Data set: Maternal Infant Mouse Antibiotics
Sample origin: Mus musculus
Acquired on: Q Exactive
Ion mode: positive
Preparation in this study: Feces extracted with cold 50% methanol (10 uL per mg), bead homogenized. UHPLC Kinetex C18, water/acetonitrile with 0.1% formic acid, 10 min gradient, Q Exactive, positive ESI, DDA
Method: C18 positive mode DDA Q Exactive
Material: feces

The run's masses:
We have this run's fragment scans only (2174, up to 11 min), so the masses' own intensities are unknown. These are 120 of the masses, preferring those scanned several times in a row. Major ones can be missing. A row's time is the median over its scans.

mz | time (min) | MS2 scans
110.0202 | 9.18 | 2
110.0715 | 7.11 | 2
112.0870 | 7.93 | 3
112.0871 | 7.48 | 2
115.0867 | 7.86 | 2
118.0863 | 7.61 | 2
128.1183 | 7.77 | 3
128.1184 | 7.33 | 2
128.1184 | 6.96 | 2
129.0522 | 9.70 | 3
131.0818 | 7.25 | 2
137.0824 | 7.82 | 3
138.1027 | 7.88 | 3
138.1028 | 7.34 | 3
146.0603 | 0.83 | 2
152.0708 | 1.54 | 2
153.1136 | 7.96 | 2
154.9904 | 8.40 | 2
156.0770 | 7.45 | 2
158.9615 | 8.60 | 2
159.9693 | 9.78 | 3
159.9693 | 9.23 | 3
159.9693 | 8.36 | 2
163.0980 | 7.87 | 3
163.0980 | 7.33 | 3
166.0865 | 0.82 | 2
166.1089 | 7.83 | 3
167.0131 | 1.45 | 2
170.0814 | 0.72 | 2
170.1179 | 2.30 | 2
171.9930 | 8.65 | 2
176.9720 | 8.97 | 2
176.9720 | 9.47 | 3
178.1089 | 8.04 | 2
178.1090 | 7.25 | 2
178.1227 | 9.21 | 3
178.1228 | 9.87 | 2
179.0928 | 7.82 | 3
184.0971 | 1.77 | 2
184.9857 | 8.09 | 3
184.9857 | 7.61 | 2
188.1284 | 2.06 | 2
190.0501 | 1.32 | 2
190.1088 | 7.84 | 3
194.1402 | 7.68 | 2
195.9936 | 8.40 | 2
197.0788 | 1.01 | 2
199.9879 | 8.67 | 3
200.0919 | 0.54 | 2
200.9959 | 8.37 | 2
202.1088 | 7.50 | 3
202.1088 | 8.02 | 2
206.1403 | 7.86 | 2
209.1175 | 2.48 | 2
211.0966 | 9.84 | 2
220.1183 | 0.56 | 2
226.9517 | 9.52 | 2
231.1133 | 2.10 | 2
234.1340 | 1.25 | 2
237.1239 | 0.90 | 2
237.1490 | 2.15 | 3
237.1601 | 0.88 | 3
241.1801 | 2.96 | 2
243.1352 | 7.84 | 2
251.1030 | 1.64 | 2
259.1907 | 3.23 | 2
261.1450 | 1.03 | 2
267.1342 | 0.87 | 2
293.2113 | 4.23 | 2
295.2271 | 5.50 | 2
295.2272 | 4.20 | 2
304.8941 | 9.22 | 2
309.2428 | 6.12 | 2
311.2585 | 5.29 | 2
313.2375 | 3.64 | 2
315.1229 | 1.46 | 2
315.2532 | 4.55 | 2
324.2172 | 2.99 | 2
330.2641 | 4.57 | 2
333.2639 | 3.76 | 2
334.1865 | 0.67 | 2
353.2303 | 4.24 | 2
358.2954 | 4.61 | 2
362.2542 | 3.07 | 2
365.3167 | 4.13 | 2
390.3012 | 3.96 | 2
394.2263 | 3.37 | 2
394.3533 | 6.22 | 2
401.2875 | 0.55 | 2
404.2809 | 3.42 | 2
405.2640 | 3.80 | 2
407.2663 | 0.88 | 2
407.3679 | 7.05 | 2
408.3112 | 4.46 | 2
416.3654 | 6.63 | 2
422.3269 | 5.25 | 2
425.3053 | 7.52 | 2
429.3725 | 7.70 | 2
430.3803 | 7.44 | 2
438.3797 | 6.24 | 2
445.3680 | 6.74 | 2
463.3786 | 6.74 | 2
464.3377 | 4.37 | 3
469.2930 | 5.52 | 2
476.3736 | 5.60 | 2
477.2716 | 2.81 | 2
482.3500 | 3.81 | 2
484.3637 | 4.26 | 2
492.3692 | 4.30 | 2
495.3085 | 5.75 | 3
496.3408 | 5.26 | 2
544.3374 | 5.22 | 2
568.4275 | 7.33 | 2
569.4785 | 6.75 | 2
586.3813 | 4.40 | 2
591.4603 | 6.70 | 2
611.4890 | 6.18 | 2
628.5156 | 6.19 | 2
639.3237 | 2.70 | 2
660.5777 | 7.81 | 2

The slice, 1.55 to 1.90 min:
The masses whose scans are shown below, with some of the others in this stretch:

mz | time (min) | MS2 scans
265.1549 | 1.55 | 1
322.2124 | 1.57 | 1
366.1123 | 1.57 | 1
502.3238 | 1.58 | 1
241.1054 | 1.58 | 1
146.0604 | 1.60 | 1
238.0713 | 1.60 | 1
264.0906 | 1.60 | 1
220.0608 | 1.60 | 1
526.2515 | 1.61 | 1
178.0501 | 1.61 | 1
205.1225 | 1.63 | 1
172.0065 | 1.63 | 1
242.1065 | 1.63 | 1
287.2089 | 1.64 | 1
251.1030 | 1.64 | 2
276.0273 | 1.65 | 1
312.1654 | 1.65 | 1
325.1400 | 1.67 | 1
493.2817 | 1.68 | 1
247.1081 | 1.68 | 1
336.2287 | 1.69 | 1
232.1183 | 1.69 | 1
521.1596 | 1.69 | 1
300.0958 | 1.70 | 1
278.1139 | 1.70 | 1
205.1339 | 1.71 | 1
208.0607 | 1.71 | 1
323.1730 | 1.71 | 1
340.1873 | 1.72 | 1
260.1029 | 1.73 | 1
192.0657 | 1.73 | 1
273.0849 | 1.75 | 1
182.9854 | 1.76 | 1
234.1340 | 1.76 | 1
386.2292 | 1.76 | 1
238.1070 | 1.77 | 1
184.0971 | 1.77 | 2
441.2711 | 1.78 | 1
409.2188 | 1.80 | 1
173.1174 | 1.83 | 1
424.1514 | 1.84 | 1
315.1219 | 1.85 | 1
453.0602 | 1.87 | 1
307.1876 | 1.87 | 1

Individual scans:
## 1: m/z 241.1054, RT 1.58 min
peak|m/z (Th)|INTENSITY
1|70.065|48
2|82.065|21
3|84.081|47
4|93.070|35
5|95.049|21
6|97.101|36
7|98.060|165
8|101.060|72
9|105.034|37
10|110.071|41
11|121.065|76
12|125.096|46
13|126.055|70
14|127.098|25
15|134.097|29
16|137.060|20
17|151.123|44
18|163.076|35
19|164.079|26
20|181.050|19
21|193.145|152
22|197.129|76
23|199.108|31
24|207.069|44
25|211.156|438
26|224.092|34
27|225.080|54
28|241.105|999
Fragments with one fitting formula: 134.097 C9H12N+, 127.098 C5H11N4+, 125.096 C8H13O+, 121.065 C8H9O+, 110.071 C5H8N3+, 101.060 C5H9O2+, 98.060 C5H8NO+, 97.101 C7H13+, 93.070 C7H9+, 84.081 C5H10N+, 70.065 C4H8N+.

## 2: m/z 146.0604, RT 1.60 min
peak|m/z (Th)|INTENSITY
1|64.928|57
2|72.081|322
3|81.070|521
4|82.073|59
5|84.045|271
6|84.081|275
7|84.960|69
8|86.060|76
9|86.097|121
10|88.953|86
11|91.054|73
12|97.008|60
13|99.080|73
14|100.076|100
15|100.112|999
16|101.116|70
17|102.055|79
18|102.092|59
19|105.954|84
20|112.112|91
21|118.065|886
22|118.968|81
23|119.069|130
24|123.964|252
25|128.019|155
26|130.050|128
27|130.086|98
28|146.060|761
Best ion formula, uncertain: C9H8NO+. This scan alone may not settle the call. Some main peaks are unassigned, so the spectrum may be mixed.

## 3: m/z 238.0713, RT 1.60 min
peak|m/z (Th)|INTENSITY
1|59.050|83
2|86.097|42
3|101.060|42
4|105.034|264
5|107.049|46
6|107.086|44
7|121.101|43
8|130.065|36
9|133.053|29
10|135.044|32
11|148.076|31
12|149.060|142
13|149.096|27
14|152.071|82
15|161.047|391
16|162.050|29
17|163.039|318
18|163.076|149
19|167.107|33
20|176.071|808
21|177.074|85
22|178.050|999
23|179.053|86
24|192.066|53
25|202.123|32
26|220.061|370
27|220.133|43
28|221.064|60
Likely formula C11H11NO5 ([M+H]+, ion C11H12NO5+). Confidence 0.96.
Peak assignments: 59.050: C3H7O+ (loss of C8H5NO4); 101.060: C5H9O2+ (loss of C6H3NO3); 105.034: C7H5O+ (loss of C4H7NO4); 107.049: C7H7O+ (loss of C4H5NO4); 107.086: C8H11+ (loss of C3HNO5); 149.060: C9H9O2+ (loss of C2H3NO3); 152.071: C8H10NO2+ (loss of C3H2O3); 161.047: C9H7NO2+•; 163.039: C9H7O3+ (loss of C2H5NO2); 163.076: C10H11O2+ (loss of CHNO3); 176.071: C10H10NO2+ (loss of CH2O3); 178.050: C9H8NO3+ (loss of C2H4O2); 192.066: C10H10NO3+ (loss of CH2O2); 220.061: C11H10NO4+ (loss of H2O)

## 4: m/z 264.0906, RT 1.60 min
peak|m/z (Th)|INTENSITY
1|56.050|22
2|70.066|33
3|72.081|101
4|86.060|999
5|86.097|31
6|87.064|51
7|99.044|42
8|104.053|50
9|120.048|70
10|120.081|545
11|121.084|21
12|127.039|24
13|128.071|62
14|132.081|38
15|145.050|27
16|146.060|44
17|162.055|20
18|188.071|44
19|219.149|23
Ranked ion formulas (unconfirmed): C10H18NO5S+, score 0.65. The first would be C10H17NO5S as [M+H]+. Under C10H18NO5S+: peaks explained: 146.060 C9H8NO+, 128.071 C6H10NO2+, 120.081 C8H10N+, 120.048 C4H10NOS+, 104.053 C4H10NS+, 99.044 C5H7O2+, 86.060 C4H8NO+, 72.081 C4H10N+.

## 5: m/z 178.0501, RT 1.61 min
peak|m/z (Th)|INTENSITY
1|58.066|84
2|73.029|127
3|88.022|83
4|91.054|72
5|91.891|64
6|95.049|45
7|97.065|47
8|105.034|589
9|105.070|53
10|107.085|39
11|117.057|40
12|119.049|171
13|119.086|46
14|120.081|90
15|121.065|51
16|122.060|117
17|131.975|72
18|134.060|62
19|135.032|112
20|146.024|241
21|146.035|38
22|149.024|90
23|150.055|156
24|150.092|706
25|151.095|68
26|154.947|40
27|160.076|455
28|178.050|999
Likely formula C9H7NO3 ([M+H]+, ion C9H8NO3+). Confidence 0.84.
Possible structures (probability): 7% Benzadox, O=C(O)CONC(=O)c1ccccc1 as [M+H-H2O]+; 3% 8-amino-3-hydroxychromen-2-one, Nc1cccc2cc(O)c(=O)oc12 as [M+H]+; 90% none of these
Peak assignments: 73.029: C3H5O2+ (loss of C6H3NO); 91.054: C7H7+ (loss of C2HNO3); 95.049: C6H7O+ (loss of C3HNO2); 105.034: C7H5O+ (loss of C2H3NO2); 119.049: C8H7O+ (loss of CHNO2); 122.060: C7H8NO+ (loss of C2O2); 134.060: C8H8NO+ (loss of CO2); 135.032: C7H5NO2+•; 149.024: C8H5O3+ (loss of CH3N); 150.055: C8H8NO2+ (loss of CO); 178.050: C9H8NO3+ precursor

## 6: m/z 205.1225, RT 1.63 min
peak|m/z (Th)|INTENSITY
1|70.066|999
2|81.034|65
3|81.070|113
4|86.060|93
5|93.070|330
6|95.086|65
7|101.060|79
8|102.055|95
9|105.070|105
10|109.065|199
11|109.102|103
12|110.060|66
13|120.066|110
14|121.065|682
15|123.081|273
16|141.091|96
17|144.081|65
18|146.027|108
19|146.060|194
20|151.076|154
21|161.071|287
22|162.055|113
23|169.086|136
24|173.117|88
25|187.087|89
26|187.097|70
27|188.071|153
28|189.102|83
Fragments with one fitting formula: 151.076 C9H11O2+, 144.081 C10H10N+, 123.081 C8H11O+, 121.065 C8H9O+, 109.102 C8H13+, 109.065 C7H9O+, 105.070 C8H9+, 101.060 C5H9O2+, 95.086 C7H11+, 93.070 C7H9+, 81.070 C6H9+, 81.034 C5H5O+, 70.066 C4H8N+.

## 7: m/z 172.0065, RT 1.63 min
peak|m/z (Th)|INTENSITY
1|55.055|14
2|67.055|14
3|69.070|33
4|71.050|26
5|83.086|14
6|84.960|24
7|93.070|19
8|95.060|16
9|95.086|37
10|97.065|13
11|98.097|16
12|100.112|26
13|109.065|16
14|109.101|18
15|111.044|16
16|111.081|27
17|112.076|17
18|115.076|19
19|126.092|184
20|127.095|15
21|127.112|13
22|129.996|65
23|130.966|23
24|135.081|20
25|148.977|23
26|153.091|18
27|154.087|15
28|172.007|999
Precursor loses C2H2O to 129.996.

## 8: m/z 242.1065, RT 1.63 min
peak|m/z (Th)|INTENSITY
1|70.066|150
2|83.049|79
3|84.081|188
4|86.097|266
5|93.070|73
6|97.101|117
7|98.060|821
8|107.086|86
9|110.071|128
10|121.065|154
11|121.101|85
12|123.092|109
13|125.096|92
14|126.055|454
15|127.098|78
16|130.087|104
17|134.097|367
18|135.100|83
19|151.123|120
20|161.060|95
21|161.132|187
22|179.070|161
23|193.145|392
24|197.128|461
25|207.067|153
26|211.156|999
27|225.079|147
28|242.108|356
Precursor loses NH3 to 225.079. Fragments with one fitting formula: 151.123 C9H15N2+, 134.097 C9H12N+, 127.098 C5H11N4+, 125.096 C8H13O+, 123.092 C7H11N2+, 121.065 C8H9O+, 110.071 C5H8N3+, 107.086 C8H11+, 98.060 C5H8NO+, 97.101 C7H13+, 93.070 C7H9+, 86.097 C5H12N+, 84.081 C5H10N+, 83.049 C5H7O+, 70.066 C4H8N+.

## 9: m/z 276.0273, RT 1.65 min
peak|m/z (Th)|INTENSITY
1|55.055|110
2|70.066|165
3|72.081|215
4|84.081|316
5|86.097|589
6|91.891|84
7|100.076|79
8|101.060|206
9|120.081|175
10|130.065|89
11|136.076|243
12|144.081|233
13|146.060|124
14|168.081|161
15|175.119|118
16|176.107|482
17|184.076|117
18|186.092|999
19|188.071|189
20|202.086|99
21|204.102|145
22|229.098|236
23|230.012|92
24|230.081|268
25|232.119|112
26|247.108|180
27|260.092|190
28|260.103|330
Elutes with scan 3, and the two masses fit one molecule, C11H11NO5, as [M+H]+ there and [M+K]+ here. Without that clue: Fragments with one fitting formula: 136.076 C8H10NO+, 120.081 C8H10N+, 101.060 C5H9O2+, 100.076 C5H10NO+, 84.081 C5H10N+, 72.081 C4H10N+, 70.066 C4H8N+.

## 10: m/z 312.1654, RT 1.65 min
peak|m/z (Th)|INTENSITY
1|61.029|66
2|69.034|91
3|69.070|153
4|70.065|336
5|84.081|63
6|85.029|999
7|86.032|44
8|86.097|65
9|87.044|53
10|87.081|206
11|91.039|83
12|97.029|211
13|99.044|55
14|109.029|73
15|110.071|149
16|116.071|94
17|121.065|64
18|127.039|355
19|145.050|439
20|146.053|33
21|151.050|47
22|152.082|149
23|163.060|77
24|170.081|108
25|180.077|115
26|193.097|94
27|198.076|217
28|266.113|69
The ion is C12H26NO8+. Confidence 1.00.
Peak assignments: 61.029: C2H5O2+; 69.034: C4H5O+; 69.070: C5H9+; 85.029: C4H5O2+; 87.044: C4H7O2+; 87.081: C5H11O+; 91.039: C3H7O3+; 97.029: C5H5O2+; 99.044: C5H7O2+; 109.029: C6H5O2+; 121.065: C8H9O+; 127.039: C6H7O3+; 145.050: C6H9O4+; 163.060: C6H11O5+ (loss of C6H15NO3); 170.081: C8H12NO3+; 198.076: C9H12NO4+

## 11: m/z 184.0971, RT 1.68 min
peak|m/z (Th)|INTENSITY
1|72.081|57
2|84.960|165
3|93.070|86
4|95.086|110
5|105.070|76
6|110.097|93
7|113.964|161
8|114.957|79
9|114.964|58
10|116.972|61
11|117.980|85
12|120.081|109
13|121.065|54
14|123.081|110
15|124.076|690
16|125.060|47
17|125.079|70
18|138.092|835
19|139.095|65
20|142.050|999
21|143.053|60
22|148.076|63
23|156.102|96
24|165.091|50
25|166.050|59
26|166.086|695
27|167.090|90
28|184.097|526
Likely formula C9H13NO3 ([M+H]+, ion C9H14NO3+). This scan alone may not settle the call. Confidence 0.90.
Peak assignments: 72.081: C4H10N+ (loss of C5H4O3); 93.070: C7H9+ (loss of C2H5NO3); 95.086: C7H11+ (loss of C2H3NO3); 105.070: C8H9+ (loss of CH5NO3); 110.097: C7H12N+ (loss of C2H2O3); 120.081: C8H10N+ (loss of CH2O2 + H2O); 121.065: C8H9O+ (loss of CH5NO2); 123.081: C8H11O+ (loss of CH3NO2); 124.076: C7H10NO+ (loss of C2H4O2); 125.060: C7H9O2+ (loss of C2H5NO); 138.092: C8H12NO+ (loss of CH2O2); 142.050: C6H8NO3+ (loss of C3H6); 148.076: C9H10NO+ (loss of 2 H2O); 156.102: C8H14NO2+ (loss of CO); 166.086: C9H12NO2+ (loss of H2O); 184.097: C9H14NO3+ precursor

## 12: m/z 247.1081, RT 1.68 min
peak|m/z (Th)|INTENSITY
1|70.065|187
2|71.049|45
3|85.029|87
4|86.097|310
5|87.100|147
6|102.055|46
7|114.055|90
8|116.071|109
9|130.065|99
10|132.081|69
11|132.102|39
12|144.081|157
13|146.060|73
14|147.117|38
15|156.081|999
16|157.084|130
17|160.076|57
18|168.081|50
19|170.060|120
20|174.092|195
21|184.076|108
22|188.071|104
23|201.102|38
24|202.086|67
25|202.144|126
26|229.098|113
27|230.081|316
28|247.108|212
The ion is C13H15N2O3+. Confidence 1.00.
Peak assignments: 70.065: C4H8N+ (loss of C9H7NO3); 71.049: C4H7O+ (loss of C9H8N2O2); 85.029: C4H5O2+ (loss of C9H10N2O); 102.055: C4H8NO2+ (loss of C9H7NO); 114.055: C5H8NO2+ (loss of C8H7NO); 116.071: C5H10NO2+ (loss of C8H5NO); 130.065: C9H8N+ (loss of C4H7NO3); 132.081: C9H10N+ (loss of C4H5NO3); 144.081: C10H10N+ (loss of C3H5NO3); 146.060: C9H8NO+ (loss of C4H7NO2); 156.081: C11H10N+ (loss of C2H5NO3); 160.076: C10H10NO+ (loss of C3H5NO2); 168.081: C12H10N+ (loss of CH5NO3); 170.060: C11H8NO+ (loss of C2H7NO2); 174.092: C11H12NO+ (loss of C2H3NO2); 184.076: C12H10NO+ (loss of CH5NO2); 188.071: C11H10NO2+ (loss of C2H5NO); 202.086: C12H12NO2+ (loss of CH3NO); 229.098: C13H13N2O2+ (loss of H2O); 230.081: C13H12NO3+ (loss of NH3); 247.108: C13H15N2O3+ precursor

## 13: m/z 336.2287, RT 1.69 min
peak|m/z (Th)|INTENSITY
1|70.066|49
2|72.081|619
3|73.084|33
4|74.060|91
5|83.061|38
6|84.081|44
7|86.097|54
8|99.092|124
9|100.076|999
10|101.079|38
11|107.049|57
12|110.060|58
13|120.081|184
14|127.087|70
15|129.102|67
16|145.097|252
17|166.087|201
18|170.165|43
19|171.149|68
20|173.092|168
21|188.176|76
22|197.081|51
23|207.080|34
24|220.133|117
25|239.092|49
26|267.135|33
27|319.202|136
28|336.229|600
Likely formula C18H29N3O3 ([M+H]+, ion C18H30N3O3+). Confidence 0.84.
Possible structures for C18H29N3O3 [M+H]+ (probability): 13% CC(=O)NCCCNCCCCNC(=O)CCc1ccc(O)cc1 (in silico); 87% none of these
Peak assignments: 70.066: C4H8N+; 72.081: C4H10N+; 74.060: C3H8NO+; 84.081: C5H10N+; 86.097: C5H12N+; 99.092: C5H11N2+; 100.076: C5H10NO+; 107.049: C7H7O+; 110.060: C6H8NO+; 120.081: C8H10N+; 127.087: C6H11N2O+; 129.102: C6H13N2O+; 145.097: C6H13N2O2+ (loss of C12H17NO); 166.087: C9H12NO2+ (loss of C9H18N2O); 170.165: C9H20N3+ (loss of C9H10O3); 171.149: C9H19N2O+ (loss of C9H11NO2); 173.092: C7H13N2O3+ (loss of C11H17N); 188.176: C9H22N3O+ (loss of C9H8O2); 220.133: C13H18NO2+ (loss of C5H12N2O); 319.202: C18H27N2O3+ (loss of NH3); 336.229: C18H30N3O3+ precursor

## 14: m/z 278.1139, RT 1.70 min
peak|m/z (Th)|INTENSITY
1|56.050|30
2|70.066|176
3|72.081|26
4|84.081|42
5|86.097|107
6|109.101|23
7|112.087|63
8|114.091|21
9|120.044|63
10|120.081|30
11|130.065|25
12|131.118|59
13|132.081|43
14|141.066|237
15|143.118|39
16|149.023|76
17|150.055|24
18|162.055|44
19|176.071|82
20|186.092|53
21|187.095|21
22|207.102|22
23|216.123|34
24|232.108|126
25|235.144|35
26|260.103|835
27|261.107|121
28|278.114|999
The ion is C13H16N3O4+. Confidence 0.99.
Peak assignments: 70.066: C4H8N+; 84.081: C5H10N+ (loss of C8H6N2O4); 86.097: C5H12N+ (loss of C8H4N2O4); 112.087: C5H10N3+ (loss of C8H6O4); 120.044: C7H6NO+ (loss of C6H10N2O3); 132.081: C9H10N+ (loss of C4H6N2O4); 141.066: C6H9N2O2+ (loss of C7H7NO2); 149.023: C8H5O3+ (loss of C5H11N3O); 162.055: C9H8NO2+ (loss of C4H8N2O2); 176.071: C10H10NO2+ (loss of C3H6N2O2); 186.092: C12H12NO+ (loss of CH4N2O3); 232.108: C12H14N3O2+ (loss of CH2O2); 260.103: C13H14N3O3+ (loss of H2O); 278.114: C13H16N3O4+ precursor

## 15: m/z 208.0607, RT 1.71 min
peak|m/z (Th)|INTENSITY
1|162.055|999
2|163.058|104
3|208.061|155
Likely formula C10H9NO4 ([M+H]+, ion C10H10NO4+). Confidence 0.97.
Peak assignments: 162.055: C9H8NO2+ (loss of CH2O2); 208.061: C10H10NO4+ precursor

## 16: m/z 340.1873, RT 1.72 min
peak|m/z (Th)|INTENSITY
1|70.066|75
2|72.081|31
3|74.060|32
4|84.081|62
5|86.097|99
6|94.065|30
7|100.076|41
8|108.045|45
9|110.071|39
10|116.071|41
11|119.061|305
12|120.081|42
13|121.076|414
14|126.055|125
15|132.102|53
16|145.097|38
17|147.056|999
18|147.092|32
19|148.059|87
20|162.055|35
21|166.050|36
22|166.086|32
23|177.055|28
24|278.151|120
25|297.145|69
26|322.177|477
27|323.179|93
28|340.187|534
Likely formula C16H25N3O5 ([M+H]+, ion C16H26N3O5+). Confidence 0.84. Class: Carboxylic acids and derivatives.
Peak assignments: 70.066: C4H8N+; 84.081: C5H10N+; 86.097: C5H12N+; 100.076: C5H10NO+; 108.045: C6H6NO+; 116.071: C5H10NO2+; 119.061: C7H7N2+; 120.081: C8H10N+; 121.076: C7H9N2+; 126.055: C6H8NO2+; 132.102: C6H14NO2+; 147.056: C8H7N2O+ (loss of C8H19NO4); 278.151: C14H20N3O3+ (loss of C2H6O2); 297.145: C14H21N2O5+ (loss of C2H5N); 322.177: C16H24N3O4+ (loss of H2O); 340.187: C16H26N3O5+ precursor

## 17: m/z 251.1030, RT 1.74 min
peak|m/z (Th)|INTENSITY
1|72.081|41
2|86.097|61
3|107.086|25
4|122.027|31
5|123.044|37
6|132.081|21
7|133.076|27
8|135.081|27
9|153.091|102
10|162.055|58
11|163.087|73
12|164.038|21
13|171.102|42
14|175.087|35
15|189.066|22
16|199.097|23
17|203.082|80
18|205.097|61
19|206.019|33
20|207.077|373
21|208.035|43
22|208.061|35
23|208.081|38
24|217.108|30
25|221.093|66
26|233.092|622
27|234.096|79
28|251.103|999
The ion is C12H15N2O4+. Confidence 0.99.
Peak assignments: 72.081: C4H10N+ (loss of C8H5NO4); 107.086: C8H11+ (loss of C4H4N2O4); 123.044: C7H7O2+ (loss of C5H8N2O2); 133.076: C8H9N2+ (loss of C4H6O4); 135.081: C9H11O+ (loss of C3H4N2O3); 153.091: C9H13O2+ (loss of C3H2N2O2); 162.055: C9H8NO2+ (loss of C3H7NO2); 163.087: C9H11N2O+ (loss of C3H4O3); 175.087: C10H11N2O+ (loss of C2H4O3); 203.082: C11H11N2O2+ (loss of CH4O2); 205.097: C11H13N2O2+ (loss of CH2O2); 207.077: C10H11N2O3+ (loss of C2H4O); 208.061: C10H10NO4+ (loss of C2H5N); 221.093: C11H13N2O3+ (loss of CH2O); 233.092: C12H13N2O3+ (loss of H2O); 251.103: C12H15N2O4+ precursor

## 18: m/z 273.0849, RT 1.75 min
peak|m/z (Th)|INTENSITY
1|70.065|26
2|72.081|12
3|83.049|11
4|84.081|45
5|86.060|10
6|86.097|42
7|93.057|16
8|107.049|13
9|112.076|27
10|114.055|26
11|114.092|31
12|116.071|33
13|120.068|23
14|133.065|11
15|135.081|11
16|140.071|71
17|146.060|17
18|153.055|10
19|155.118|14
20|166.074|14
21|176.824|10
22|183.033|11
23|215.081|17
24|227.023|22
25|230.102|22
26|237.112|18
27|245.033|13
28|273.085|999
The ion is C12H14N2NaO4+. This ion alone may not settle the call. Confidence 0.94.
Peak assignments: 70.065: C4H8N+; 72.081: C4H10N+; 83.049: C5H7O+ (loss of C7H7N2NaO3); 84.081: C5H10N+ (loss of C7H4NNaO4); 86.060: C4H8NO+ (loss of C8H6NNaO3); 93.057: C6H7N+•; 107.049: C7H7O+ (loss of C5H7N2NaO3); 112.076: C6H10NO+ (loss of C6H4NNaO3); 114.055: C5H8NO2+ (loss of C7H6NNaO2); 114.092: C6H12NO+ (loss of C6H2NNaO3); 116.071: C5H10NO2+ (loss of C7H4NNaO2); 120.068: C7H8N2+•; 133.065: C9H9O+ (loss of C3H5N2NaO3); 135.081: C9H11O+ (loss of C3H3N2NaO3); 140.071: C7H10NO2+ (loss of C5H4NNaO2); 146.060: C9H8NO+ (loss of C3H6NNaO3); 153.055: C8H9O3+ (loss of C4H5N2NaO); 166.074: C8H10N2O2+•; 215.081: C12H11N2O2+; 273.085: C12H14N2NaO4+ precursor

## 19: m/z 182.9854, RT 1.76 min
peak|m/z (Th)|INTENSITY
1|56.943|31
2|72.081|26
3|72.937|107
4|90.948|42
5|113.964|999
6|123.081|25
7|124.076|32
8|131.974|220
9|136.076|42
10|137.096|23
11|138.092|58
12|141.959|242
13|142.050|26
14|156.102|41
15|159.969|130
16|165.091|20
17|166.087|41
Reads as inorganic or metal-containing ion. Confidence 0.80.

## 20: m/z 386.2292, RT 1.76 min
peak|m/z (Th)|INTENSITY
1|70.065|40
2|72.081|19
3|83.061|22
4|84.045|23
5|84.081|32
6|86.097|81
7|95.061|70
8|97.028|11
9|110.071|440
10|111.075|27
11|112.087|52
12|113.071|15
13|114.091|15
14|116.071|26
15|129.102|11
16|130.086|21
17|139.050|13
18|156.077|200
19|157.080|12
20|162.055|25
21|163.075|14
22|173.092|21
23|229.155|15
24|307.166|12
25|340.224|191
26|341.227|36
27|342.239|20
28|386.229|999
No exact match. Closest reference: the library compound, CCC(C)C(C)NC(Cc1cnc[nH]1)C(=O)O ([M+H]+ 240.1707), shifted by +146.0579 (+C6H10O4). 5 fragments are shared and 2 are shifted. Ion C18H32N3O6+, neutral C18H31N3O6. Treat the relationship as a lead only.
Peak assignments: 83.061: C4H7N2+; 95.061: C5H7N2+; 110.071: C5H8N3+; 112.087: C5H10N3+; 156.077: C6H10N3O2+; 340.224: C17H30N3O4+ (loss of CH2O2); 342.239: C17H32N3O4+ (loss of CO2); 386.229: C18H32N3O6+ precursor

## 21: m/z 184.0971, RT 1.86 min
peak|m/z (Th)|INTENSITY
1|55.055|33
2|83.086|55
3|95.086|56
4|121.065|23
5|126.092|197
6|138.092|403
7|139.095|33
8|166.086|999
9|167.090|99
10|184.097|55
The ion is C9H14NO3+. Confidence 1.00.
Peak assignments: 83.086: C6H11+ (loss of C3H3NO3); 95.086: C7H11+ (loss of C2H3NO3); 126.092: C7H12NO+ (loss of C2H2O2); 138.092: C8H12NO+ (loss of CH2O2); 166.086: C9H12NO2+ (loss of H2O); 184.097: C9H14NO3+ precursor

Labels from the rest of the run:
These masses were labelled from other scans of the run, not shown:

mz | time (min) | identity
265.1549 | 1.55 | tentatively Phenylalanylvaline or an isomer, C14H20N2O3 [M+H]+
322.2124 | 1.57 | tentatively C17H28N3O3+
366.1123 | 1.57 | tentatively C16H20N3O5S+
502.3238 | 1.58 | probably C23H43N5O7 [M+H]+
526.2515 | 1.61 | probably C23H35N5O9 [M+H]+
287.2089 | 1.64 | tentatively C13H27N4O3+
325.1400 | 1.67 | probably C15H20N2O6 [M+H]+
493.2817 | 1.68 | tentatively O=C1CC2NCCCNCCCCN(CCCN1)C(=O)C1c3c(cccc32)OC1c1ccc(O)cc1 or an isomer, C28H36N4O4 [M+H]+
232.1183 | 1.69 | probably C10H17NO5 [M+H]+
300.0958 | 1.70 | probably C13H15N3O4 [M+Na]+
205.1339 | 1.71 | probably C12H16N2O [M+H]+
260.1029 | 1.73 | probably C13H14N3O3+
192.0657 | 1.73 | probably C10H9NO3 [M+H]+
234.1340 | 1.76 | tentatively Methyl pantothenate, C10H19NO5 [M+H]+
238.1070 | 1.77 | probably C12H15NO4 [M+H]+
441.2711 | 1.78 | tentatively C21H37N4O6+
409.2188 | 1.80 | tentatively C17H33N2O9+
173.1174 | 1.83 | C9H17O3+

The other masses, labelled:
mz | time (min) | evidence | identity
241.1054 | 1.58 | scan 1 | unknown
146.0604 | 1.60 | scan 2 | tentatively C9H8NO+ (the spectrum may be mixed)
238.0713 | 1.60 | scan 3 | probably C11H11NO5 [M+H]+
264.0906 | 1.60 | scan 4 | unknown
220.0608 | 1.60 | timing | probably [M+H-H2O]+ of the molecule that gives 238.0713 (C11H11NO5)
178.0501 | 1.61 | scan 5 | probably C9H7NO3 [M+H]+
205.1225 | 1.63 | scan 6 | unknown
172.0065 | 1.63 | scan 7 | unknown
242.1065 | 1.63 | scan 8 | unknown
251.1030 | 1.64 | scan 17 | C12H15N2O4+
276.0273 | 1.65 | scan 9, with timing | probably [M+K]+ of the molecule that gives 238.0713 (C11H11NO5)
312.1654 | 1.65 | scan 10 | C12H26NO8+
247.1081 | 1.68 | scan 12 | C13H15N2O3+
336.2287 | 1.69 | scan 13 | probably C18H29N3O3 [M+H]+
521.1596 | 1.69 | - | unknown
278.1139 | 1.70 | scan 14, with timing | probably [M+H]+ of the molecule that gives 300.0958 (C13H15N3O4)
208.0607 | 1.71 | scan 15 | probably C10H9NO4 [M+H]+
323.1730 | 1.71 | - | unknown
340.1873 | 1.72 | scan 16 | probably C16H25N3O5 [M+H]+
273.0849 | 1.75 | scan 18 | probably C12H14N2NaO4+
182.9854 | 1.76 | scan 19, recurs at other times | probably an inorganic or metal-containing ion (perhaps background, or a peak's tail)
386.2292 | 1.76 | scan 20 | probably C18H31N3O6 [M+H]+
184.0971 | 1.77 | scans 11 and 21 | probably C9H13NO3 [M+H]+
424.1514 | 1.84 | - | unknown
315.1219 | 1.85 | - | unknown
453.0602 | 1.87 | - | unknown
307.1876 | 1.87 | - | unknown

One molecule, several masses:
- At 1.60 min, 3 masses probably come from one molecule, C11H11NO5: 238.0713 [M+H]+, 276.0273 [M+K]+ and 220.0608 [M+H-H2O]+.
- At 1.70 min, 2 masses probably come from one molecule, C13H15N3O4: 300.0958 [M+Na]+ and 278.1139 [M+H]+.